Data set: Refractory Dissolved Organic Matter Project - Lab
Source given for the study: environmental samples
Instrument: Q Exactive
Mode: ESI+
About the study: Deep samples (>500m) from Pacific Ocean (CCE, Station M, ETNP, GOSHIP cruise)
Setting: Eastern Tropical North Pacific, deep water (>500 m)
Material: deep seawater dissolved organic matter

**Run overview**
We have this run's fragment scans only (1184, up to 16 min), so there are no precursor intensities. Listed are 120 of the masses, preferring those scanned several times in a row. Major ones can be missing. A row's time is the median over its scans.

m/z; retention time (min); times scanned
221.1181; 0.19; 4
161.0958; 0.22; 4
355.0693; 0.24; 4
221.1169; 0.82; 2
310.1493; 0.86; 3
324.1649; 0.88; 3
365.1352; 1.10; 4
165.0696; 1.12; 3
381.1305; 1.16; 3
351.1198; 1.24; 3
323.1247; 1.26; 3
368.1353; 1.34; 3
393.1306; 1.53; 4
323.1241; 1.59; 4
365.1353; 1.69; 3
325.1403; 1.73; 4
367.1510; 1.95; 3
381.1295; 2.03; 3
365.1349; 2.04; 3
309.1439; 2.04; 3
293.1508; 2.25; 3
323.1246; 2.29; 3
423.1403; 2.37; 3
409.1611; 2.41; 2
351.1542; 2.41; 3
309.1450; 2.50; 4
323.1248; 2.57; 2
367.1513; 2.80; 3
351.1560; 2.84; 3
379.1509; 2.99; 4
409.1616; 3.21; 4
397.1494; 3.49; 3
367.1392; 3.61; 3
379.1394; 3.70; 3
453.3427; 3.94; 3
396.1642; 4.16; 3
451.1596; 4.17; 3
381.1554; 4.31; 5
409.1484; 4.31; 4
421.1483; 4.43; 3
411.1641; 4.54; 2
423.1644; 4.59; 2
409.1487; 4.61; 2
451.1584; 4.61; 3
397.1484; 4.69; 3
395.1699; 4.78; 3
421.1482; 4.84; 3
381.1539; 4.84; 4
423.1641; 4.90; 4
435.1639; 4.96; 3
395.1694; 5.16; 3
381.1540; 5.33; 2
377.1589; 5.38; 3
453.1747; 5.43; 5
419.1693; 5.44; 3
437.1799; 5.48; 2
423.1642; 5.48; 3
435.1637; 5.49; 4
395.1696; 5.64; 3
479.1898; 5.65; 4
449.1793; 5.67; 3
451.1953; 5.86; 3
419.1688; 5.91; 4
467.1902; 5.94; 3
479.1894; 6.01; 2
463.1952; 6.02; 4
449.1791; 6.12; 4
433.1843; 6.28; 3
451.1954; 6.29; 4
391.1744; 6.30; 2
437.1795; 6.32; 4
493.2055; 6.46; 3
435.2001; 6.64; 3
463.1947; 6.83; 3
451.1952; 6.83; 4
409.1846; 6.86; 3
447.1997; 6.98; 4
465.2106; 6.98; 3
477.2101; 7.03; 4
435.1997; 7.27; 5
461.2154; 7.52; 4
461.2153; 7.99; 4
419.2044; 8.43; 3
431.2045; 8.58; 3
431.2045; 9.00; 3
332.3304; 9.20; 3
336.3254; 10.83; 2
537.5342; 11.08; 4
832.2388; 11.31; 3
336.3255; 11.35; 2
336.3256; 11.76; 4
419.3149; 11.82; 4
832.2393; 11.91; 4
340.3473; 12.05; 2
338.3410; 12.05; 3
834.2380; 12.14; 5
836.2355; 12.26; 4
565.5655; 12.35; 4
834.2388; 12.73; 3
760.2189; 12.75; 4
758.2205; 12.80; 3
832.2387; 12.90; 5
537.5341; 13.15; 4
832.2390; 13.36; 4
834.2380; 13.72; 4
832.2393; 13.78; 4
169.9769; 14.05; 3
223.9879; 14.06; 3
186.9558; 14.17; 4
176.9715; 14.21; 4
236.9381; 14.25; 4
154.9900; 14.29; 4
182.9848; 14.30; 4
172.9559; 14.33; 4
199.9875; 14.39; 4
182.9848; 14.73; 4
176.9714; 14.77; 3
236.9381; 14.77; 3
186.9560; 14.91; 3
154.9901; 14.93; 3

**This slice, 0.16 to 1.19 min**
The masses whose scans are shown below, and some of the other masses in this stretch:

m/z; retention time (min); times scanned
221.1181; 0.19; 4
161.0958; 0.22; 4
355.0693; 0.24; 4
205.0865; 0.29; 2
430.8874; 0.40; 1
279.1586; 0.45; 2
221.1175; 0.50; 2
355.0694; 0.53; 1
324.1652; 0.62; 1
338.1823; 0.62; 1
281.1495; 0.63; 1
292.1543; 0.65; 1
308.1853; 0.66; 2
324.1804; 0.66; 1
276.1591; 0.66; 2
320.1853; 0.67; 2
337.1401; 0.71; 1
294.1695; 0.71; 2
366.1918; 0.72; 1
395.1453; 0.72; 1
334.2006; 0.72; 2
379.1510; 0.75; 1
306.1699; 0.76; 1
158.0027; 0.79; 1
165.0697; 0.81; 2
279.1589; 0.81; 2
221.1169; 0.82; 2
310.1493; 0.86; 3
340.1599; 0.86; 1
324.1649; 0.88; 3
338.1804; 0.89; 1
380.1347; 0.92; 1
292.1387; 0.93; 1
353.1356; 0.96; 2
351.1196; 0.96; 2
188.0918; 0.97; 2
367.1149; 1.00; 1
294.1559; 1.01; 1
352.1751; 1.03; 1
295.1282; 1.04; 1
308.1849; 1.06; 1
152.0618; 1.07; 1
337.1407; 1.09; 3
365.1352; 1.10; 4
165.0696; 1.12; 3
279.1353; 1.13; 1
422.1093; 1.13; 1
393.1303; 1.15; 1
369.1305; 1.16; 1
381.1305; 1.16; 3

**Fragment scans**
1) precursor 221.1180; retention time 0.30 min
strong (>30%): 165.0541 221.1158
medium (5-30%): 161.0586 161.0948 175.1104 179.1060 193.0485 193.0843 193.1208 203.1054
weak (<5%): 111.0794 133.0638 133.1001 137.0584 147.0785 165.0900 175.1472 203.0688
Likely formula C13H16O3 ([M+H]+, ion C13H17O3+). (p = 0.76).
Assigned peaks: 111.0794: C7H11O+; 133.0638: C9H9O+; 133.1001: C10H13+; 137.0584: C8H9O2+; 161.0586: C10H9O2+; 161.0948: C11H13O+; 165.0541: C9H9O3+; 165.0900: C10H13O2+; 175.1104: C12H15O+; 179.1060: C11H15O2+; 193.0843: C11H13O3+; 193.1208: C12H17O2+; 203.1054: C13H15O2+; 221.1158: precursor

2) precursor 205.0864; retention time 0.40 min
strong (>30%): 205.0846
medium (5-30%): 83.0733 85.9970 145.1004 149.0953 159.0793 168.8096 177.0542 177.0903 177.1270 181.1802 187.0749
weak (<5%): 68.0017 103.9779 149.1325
Best ion formula, uncertain: C12H13O3+. This scan alone may not settle the call. (p = 0.84).
Assigned peaks: 149.0953: C10H13O+; 159.0793: C11H11O+; 177.0542: C10H9O3+; 177.0903: C11H13O2+; 187.0749: C12H11O2+; 205.0846: precursor

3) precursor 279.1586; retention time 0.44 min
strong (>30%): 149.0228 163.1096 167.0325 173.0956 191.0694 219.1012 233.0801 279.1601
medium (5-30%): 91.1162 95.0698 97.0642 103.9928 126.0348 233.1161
Likely formula C16H22O4 ([M+H]+, ion C16H23O4+). (p = 0.87). Likely class: Benzene and substituted derivatives.
Assigned peaks: 97.0642: C6H9O+; 149.0228: C8H5O3+; 167.0325: C8H7O4+; 173.0956: C12H13O+; 191.0694: C11H11O3+; 219.1012: C13H15O3+; 233.1161: C14H17O3+; 279.1601: precursor
Chance of each structure for C16H22O4 [M+H]+: Diisobutyl phthalate, CC(C)COC(=O)c1ccccc1C(=O)OCC(C)C, p=0.11; 2-Methyl butyl propyl phthalate, CCCOC(=O)c1ccccc1C(=O)OCC(C)CC, p=0.03; di-sec-butyl phthalate, CCC(C)OC(=O)c1ccccc1C(=O)OC(C)CC, p=0.03; 2-O-pentan-2-yl 1-O-propan-2-yl benzene-1,2-dicarboxylate, CCCC(C)OC(=O)c1ccccc1C(=O)OC(C)C, p=0.03; other, p=0.80

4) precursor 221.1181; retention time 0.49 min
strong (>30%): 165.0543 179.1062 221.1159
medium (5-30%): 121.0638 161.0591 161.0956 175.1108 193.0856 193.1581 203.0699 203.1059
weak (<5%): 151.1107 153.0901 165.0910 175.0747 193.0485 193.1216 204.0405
Likely formula C13H16O3 ([M+H]+, ion C13H17O3+). (p = 0.77).
Assigned peaks: 121.0638: C8H9O+; 151.1107: C10H15O+; 153.0901: C9H13O2+; 161.0591: C10H9O2+; 161.0956: C11H13O+; 165.0543: C9H9O3+; 165.0910: C10H13O2+; 175.0747: C11H11O2+; 175.1108: C12H15O+; 179.1062: C11H15O2+; 193.0856: C11H13O3+; 193.1216: C12H17O2+; 203.1059: C13H15O2+; 221.1159: precursor

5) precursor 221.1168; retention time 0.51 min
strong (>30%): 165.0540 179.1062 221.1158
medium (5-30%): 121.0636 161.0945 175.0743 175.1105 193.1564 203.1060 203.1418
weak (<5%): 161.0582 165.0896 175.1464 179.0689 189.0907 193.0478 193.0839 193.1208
Likely formula C13H16O3 ([M+H]+, ion C13H17O3+). (p = 0.76).
Assigned peaks: 121.0636: C8H9O+; 161.0582: C10H9O2+; 161.0945: C11H13O+; 165.0540: C9H9O3+; 165.0896: C10H13O2+; 175.0743: C11H11O2+; 175.1105: C12H15O+; 179.0689: C10H11O3+; 179.1062: C11H15O2+; 189.0907: C12H13O2+; 193.1208: C12H17O2+; 203.1060: C13H15O2+; 221.1158: precursor

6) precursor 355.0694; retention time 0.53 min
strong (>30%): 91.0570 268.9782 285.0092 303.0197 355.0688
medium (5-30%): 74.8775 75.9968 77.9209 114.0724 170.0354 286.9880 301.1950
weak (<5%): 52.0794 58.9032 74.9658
Reads as siloxane background ion. This scan alone may not settle the call. (p = 0.93)

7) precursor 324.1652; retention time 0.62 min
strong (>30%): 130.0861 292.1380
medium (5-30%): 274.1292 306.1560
Likely formula C13H25NO8 ([M+H]+, ion C13H26NO8+). This scan alone may not settle the call. (p = 0.86).
Assigned peaks: 130.0861: C6H12NO2+; 292.1380: C12H22NO7+

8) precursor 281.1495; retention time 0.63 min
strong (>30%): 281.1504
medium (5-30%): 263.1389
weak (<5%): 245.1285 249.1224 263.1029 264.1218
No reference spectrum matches. Formula candidates: C14H21N2O4+, score 0.89. The first would be C14H20N2O4 as [M+H]+. If C14H21N2O4+: fragment formulas: 264.1218 C14H18NO4+, 263.1389 C14H19N2O3+, 249.1224 C13H17N2O3+. Neutral losses: H2O to 263.1389, 2 H2O to 245.1285.

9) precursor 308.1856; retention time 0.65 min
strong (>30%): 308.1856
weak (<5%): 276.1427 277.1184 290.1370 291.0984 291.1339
Best ion formula, uncertain: C17H26NO4+. This scan alone may not settle the call.

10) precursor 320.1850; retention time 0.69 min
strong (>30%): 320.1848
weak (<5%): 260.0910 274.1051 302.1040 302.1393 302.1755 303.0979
Best ion formula, uncertain: C18H26NO4+. This scan alone may not settle the call.

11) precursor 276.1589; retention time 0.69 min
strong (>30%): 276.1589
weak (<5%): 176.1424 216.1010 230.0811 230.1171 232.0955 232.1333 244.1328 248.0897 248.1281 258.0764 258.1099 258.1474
Ion formula C16H22NO3+; adduct and structure open. This scan alone may not settle the call. (p = 0.98).
Assigned peaks: 176.1424: C12H18N+; 216.1010: C13H14NO2+; 230.1171: C14H16NO2+; 232.0955: C13H14NO3+; 244.1328: C15H18NO2+; 248.1281: C14H18NO3+; 258.1474: C16H20NO2+; 276.1589: precursor
Chance of each structure for C16H21NO3 [M+H]+: Annotine, CC12CC34C5CCCN3CC=CC4(O)C1CC5OC2=O, p=0.11; O=C1CC2=C(CCCN3CCC4=CCC(O)CC423)CO1, p=0.04; Annotinine, CC1CC23C4CCCN2CC2OC2C13C1CC4OC1=O, p=0.03; other, p=0.82

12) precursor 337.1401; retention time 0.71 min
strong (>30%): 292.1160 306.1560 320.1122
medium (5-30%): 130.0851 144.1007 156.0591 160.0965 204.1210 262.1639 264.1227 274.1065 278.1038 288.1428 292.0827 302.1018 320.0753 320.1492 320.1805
Best ion formula, uncertain: C17H17N6O2+. Some main peaks are unassigned, so the spectrum may be mixed.

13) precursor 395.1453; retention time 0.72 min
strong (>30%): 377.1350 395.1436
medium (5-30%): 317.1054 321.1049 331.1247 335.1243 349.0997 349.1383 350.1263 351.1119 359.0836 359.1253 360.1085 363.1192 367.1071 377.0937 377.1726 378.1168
Reads as metal adduct ion. (p = 0.67)

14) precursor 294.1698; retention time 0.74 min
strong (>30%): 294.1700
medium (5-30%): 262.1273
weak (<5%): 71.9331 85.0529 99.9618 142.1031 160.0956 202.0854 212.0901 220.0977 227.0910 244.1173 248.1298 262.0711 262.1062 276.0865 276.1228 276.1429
Best ion formula, uncertain: C16H24NO4+. Another ion of the same compound would help confirm this.

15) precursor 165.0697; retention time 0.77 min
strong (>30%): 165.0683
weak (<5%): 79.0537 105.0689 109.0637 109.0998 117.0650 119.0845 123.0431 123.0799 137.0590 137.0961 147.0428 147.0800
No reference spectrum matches. Formula: undetermined. Small ions: 117.0650 C4H9N2O2+.

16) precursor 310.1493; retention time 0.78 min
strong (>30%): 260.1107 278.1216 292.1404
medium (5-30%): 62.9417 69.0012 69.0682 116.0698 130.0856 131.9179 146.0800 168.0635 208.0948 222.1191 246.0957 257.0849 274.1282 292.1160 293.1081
Best ion formula, uncertain: C12H24NO8+. Another ion of the same compound would help confirm this. (p = 0.69).
Assigned peaks: 116.0698: C5H10NO2+; 130.0856: C6H12NO2+; 146.0800: C6H12NO3+; 246.0957: C10H16NO6+; 274.1282: C12H20NO6+; 278.1216: C11H20NO7+

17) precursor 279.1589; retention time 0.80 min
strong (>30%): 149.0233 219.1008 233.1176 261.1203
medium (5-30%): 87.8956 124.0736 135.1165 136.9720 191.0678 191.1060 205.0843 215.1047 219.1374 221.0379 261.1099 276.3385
Likely formula C16H22O4 ([M+H]+, ion C16H23O4+).

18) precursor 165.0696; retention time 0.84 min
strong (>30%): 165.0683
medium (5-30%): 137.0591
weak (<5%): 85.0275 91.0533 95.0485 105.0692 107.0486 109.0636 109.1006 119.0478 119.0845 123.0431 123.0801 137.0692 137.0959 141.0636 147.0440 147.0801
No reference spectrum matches. Formula: undetermined.

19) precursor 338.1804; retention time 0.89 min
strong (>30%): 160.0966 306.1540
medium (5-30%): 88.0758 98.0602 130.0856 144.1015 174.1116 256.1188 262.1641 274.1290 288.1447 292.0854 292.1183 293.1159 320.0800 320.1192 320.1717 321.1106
Likely formula C14H27NO8 ([M+H]+, ion C14H28NO8+). This scan alone may not settle the call. (p = 0.90).
Assigned peaks: 88.0758: C4H10NO+; 98.0602: C5H8NO+; 130.0856: C6H12NO2+; 144.1015: C7H14NO2+; 160.0966: C7H14NO3+; 174.1116: C8H16NO3+; 262.1641: C12H24NO5+; 306.1540: C13H24NO7+

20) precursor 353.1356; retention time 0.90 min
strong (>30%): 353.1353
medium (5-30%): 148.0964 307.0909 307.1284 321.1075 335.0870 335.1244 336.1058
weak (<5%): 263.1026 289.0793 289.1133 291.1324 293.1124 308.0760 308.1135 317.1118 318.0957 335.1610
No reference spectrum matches. Formula: undetermined. Neutral losses: H2O to 335.1244, CH3NO to 308.1135, CH2O2 to 307.1284. Small ions: 148.0964 C6H14NO3+.

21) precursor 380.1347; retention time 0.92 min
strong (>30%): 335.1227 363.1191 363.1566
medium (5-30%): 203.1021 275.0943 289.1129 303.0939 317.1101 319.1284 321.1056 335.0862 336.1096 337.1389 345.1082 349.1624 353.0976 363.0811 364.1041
Reads as metal adduct ion. (p = 0.60)

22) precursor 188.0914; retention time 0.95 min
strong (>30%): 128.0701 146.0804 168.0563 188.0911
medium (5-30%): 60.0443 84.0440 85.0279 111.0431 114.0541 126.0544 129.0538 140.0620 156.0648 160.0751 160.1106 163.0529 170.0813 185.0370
Ion formula C8H14NO4+; adduct and structure open. (p = 1.00).
Assigned peaks: 60.0443: C2H6NO+; 84.0440: C4H6NO+; 85.0279: C4H5O2+; 111.0431: C6H7O2+; 114.0541: C5H8NO2+; 126.0544: C6H8NO2+; 128.0701: C6H10NO2+; 129.0538: C6H9O3+; 146.0804: C6H12NO3+; 156.0648: C7H10NO3+; 170.0813: C8H12NO3+; 188.0911: precursor

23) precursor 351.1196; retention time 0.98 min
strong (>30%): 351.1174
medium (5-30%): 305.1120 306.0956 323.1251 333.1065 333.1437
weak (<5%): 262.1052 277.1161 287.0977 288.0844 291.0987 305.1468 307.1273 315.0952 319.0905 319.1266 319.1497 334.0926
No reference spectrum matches. Formula: undetermined. Neutral losses: NH3 to 334.0926, CO to 323.1251, C2H4O2 to 291.0987.

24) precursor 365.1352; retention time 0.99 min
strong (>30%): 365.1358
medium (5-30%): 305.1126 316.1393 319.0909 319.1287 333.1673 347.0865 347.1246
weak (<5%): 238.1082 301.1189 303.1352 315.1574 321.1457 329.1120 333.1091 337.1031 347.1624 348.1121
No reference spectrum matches. Formula: undetermined. Neutral losses: H2O to 347.1246, CH4O to 333.1091, CH2O2 to 319.1287, C2H4O2 to 305.1126.

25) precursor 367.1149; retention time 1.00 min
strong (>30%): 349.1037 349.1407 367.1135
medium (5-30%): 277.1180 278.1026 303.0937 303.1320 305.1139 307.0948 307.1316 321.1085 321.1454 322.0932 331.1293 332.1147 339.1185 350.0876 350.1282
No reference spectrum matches. Formula: undetermined. Neutral losses: H2O to 349.1037, CO to 339.1185, CH3NO to 322.0932, CH2O2 to 321.1085.

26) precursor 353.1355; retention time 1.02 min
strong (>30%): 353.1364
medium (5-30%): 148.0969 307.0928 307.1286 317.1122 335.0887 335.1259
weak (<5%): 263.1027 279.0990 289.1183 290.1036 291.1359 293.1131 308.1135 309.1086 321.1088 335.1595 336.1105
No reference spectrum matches. Formula: undetermined. Neutral losses: CH2O2 to 307.1286, C2H6O to 307.0928, C2H4O2 to 293.1131, CH2O2 + H2O to 289.1183. Small ions: 148.0969 C6H14NO3+.

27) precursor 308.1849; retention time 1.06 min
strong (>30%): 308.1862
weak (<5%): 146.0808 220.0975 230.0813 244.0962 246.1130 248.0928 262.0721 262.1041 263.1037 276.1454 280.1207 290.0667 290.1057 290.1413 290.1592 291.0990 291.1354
Probably not a sample metabolite as such: calcium adduct ion, CaC12H29N4ONa+. (p = 0.60)

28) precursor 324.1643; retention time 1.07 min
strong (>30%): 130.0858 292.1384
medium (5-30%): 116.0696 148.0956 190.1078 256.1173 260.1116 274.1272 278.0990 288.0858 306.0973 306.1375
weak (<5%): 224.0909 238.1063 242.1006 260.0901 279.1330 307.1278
Likely formula C13H25NO8 ([M+H]+, ion C13H26NO8+). (p = 0.89). Likely class: Organooxygen compounds. This scan alone may not settle the call.
Assigned peaks: 116.0696: C5H10NO2+; 130.0858: C6H12NO2+; 148.0956: C6H14NO3+; 224.0909: C11H14NO4+; 242.1006: C11H16NO5+; 256.1173: C12H18NO5+; 260.1116: C11H18NO6+; 274.1272: C12H20NO6+; 292.1384: C12H22NO7+

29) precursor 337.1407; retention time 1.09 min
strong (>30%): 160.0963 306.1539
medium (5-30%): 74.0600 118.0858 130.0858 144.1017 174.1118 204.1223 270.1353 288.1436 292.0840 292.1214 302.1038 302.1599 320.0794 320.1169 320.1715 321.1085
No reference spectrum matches. Formula: undetermined. Small ions: 174.1118 C8H16NO3+, 160.0963 C7H14NO3+, 144.1017 C7H14NO2+, 130.0858 C6H12NO2+, 118.0858 C5H12NO2+, 74.0600 C3H8NO+.

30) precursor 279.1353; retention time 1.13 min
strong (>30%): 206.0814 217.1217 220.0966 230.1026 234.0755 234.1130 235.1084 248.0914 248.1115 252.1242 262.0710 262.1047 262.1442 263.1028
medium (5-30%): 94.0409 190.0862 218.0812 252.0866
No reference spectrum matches. Formula: undetermined. Neutral losses: HCN to 252.1242, CH3NO to 234.1130.

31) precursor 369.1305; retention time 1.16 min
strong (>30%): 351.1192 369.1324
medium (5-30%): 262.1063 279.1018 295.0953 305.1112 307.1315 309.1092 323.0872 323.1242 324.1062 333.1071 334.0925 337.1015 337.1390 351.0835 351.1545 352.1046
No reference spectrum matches. Formula candidates: C20H18N4NaO2+, score 0.10. Neutral losses: H2O to 351.1192, CH2O2 to 323.1242, C2H6O to 323.0872, C2H4O2 to 309.1092.

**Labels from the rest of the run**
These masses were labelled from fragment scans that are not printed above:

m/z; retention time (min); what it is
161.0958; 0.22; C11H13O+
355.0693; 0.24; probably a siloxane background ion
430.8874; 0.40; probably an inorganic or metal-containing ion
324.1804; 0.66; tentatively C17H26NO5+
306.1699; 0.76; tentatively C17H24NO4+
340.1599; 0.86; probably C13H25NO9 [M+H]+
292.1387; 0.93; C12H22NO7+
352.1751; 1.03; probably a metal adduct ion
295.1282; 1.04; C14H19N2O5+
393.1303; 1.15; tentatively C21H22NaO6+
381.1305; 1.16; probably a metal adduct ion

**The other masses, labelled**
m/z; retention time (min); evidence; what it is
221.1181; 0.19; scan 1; probably C13H16O3 [M+H]+
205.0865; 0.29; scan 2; tentatively C12H13O3+
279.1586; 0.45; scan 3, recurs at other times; probably C16H22O4 [M+H]+ (perhaps background, or a peak's tail)
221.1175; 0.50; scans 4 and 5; probably C13H16O3 [M+H]+
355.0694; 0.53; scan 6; probably a siloxane background ion
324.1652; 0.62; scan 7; probably C13H25NO8 [M+H]+
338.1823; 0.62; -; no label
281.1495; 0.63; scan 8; no label
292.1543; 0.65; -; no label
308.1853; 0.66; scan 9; tentatively C17H26NO4+
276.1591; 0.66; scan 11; probably C16H22NO3+
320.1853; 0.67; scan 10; tentatively C18H26NO4+
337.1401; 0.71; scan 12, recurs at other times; tentatively C17H17N6O2+ (the spectrum may be mixed) (perhaps background, or a peak's tail)
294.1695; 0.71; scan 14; tentatively C16H24NO4+
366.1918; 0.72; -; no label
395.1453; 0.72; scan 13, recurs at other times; probably a metal adduct ion (perhaps background, or a peak's tail)
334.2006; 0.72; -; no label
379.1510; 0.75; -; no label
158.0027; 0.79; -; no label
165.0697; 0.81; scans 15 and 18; no label
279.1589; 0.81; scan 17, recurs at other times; probably C16H22O4 [M+H]+ (perhaps background, or a peak's tail)
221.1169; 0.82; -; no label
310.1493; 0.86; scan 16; tentatively C12H24NO8+
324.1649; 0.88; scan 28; probably C13H25NO8 [M+H]+
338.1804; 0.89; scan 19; probably C14H27NO8 [M+H]+
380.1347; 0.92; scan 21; probably a metal adduct ion
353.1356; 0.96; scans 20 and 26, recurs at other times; no label (perhaps background, or a peak's tail)
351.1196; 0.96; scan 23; no label
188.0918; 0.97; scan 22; C8H14NO4+
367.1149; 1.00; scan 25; no label
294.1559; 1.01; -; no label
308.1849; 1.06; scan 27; probably a calcium adduct ion
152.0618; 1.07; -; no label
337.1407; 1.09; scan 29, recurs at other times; no label (perhaps background, or a peak's tail)
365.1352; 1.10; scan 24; no label
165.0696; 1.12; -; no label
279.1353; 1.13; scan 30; no label
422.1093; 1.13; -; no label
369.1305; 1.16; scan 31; no label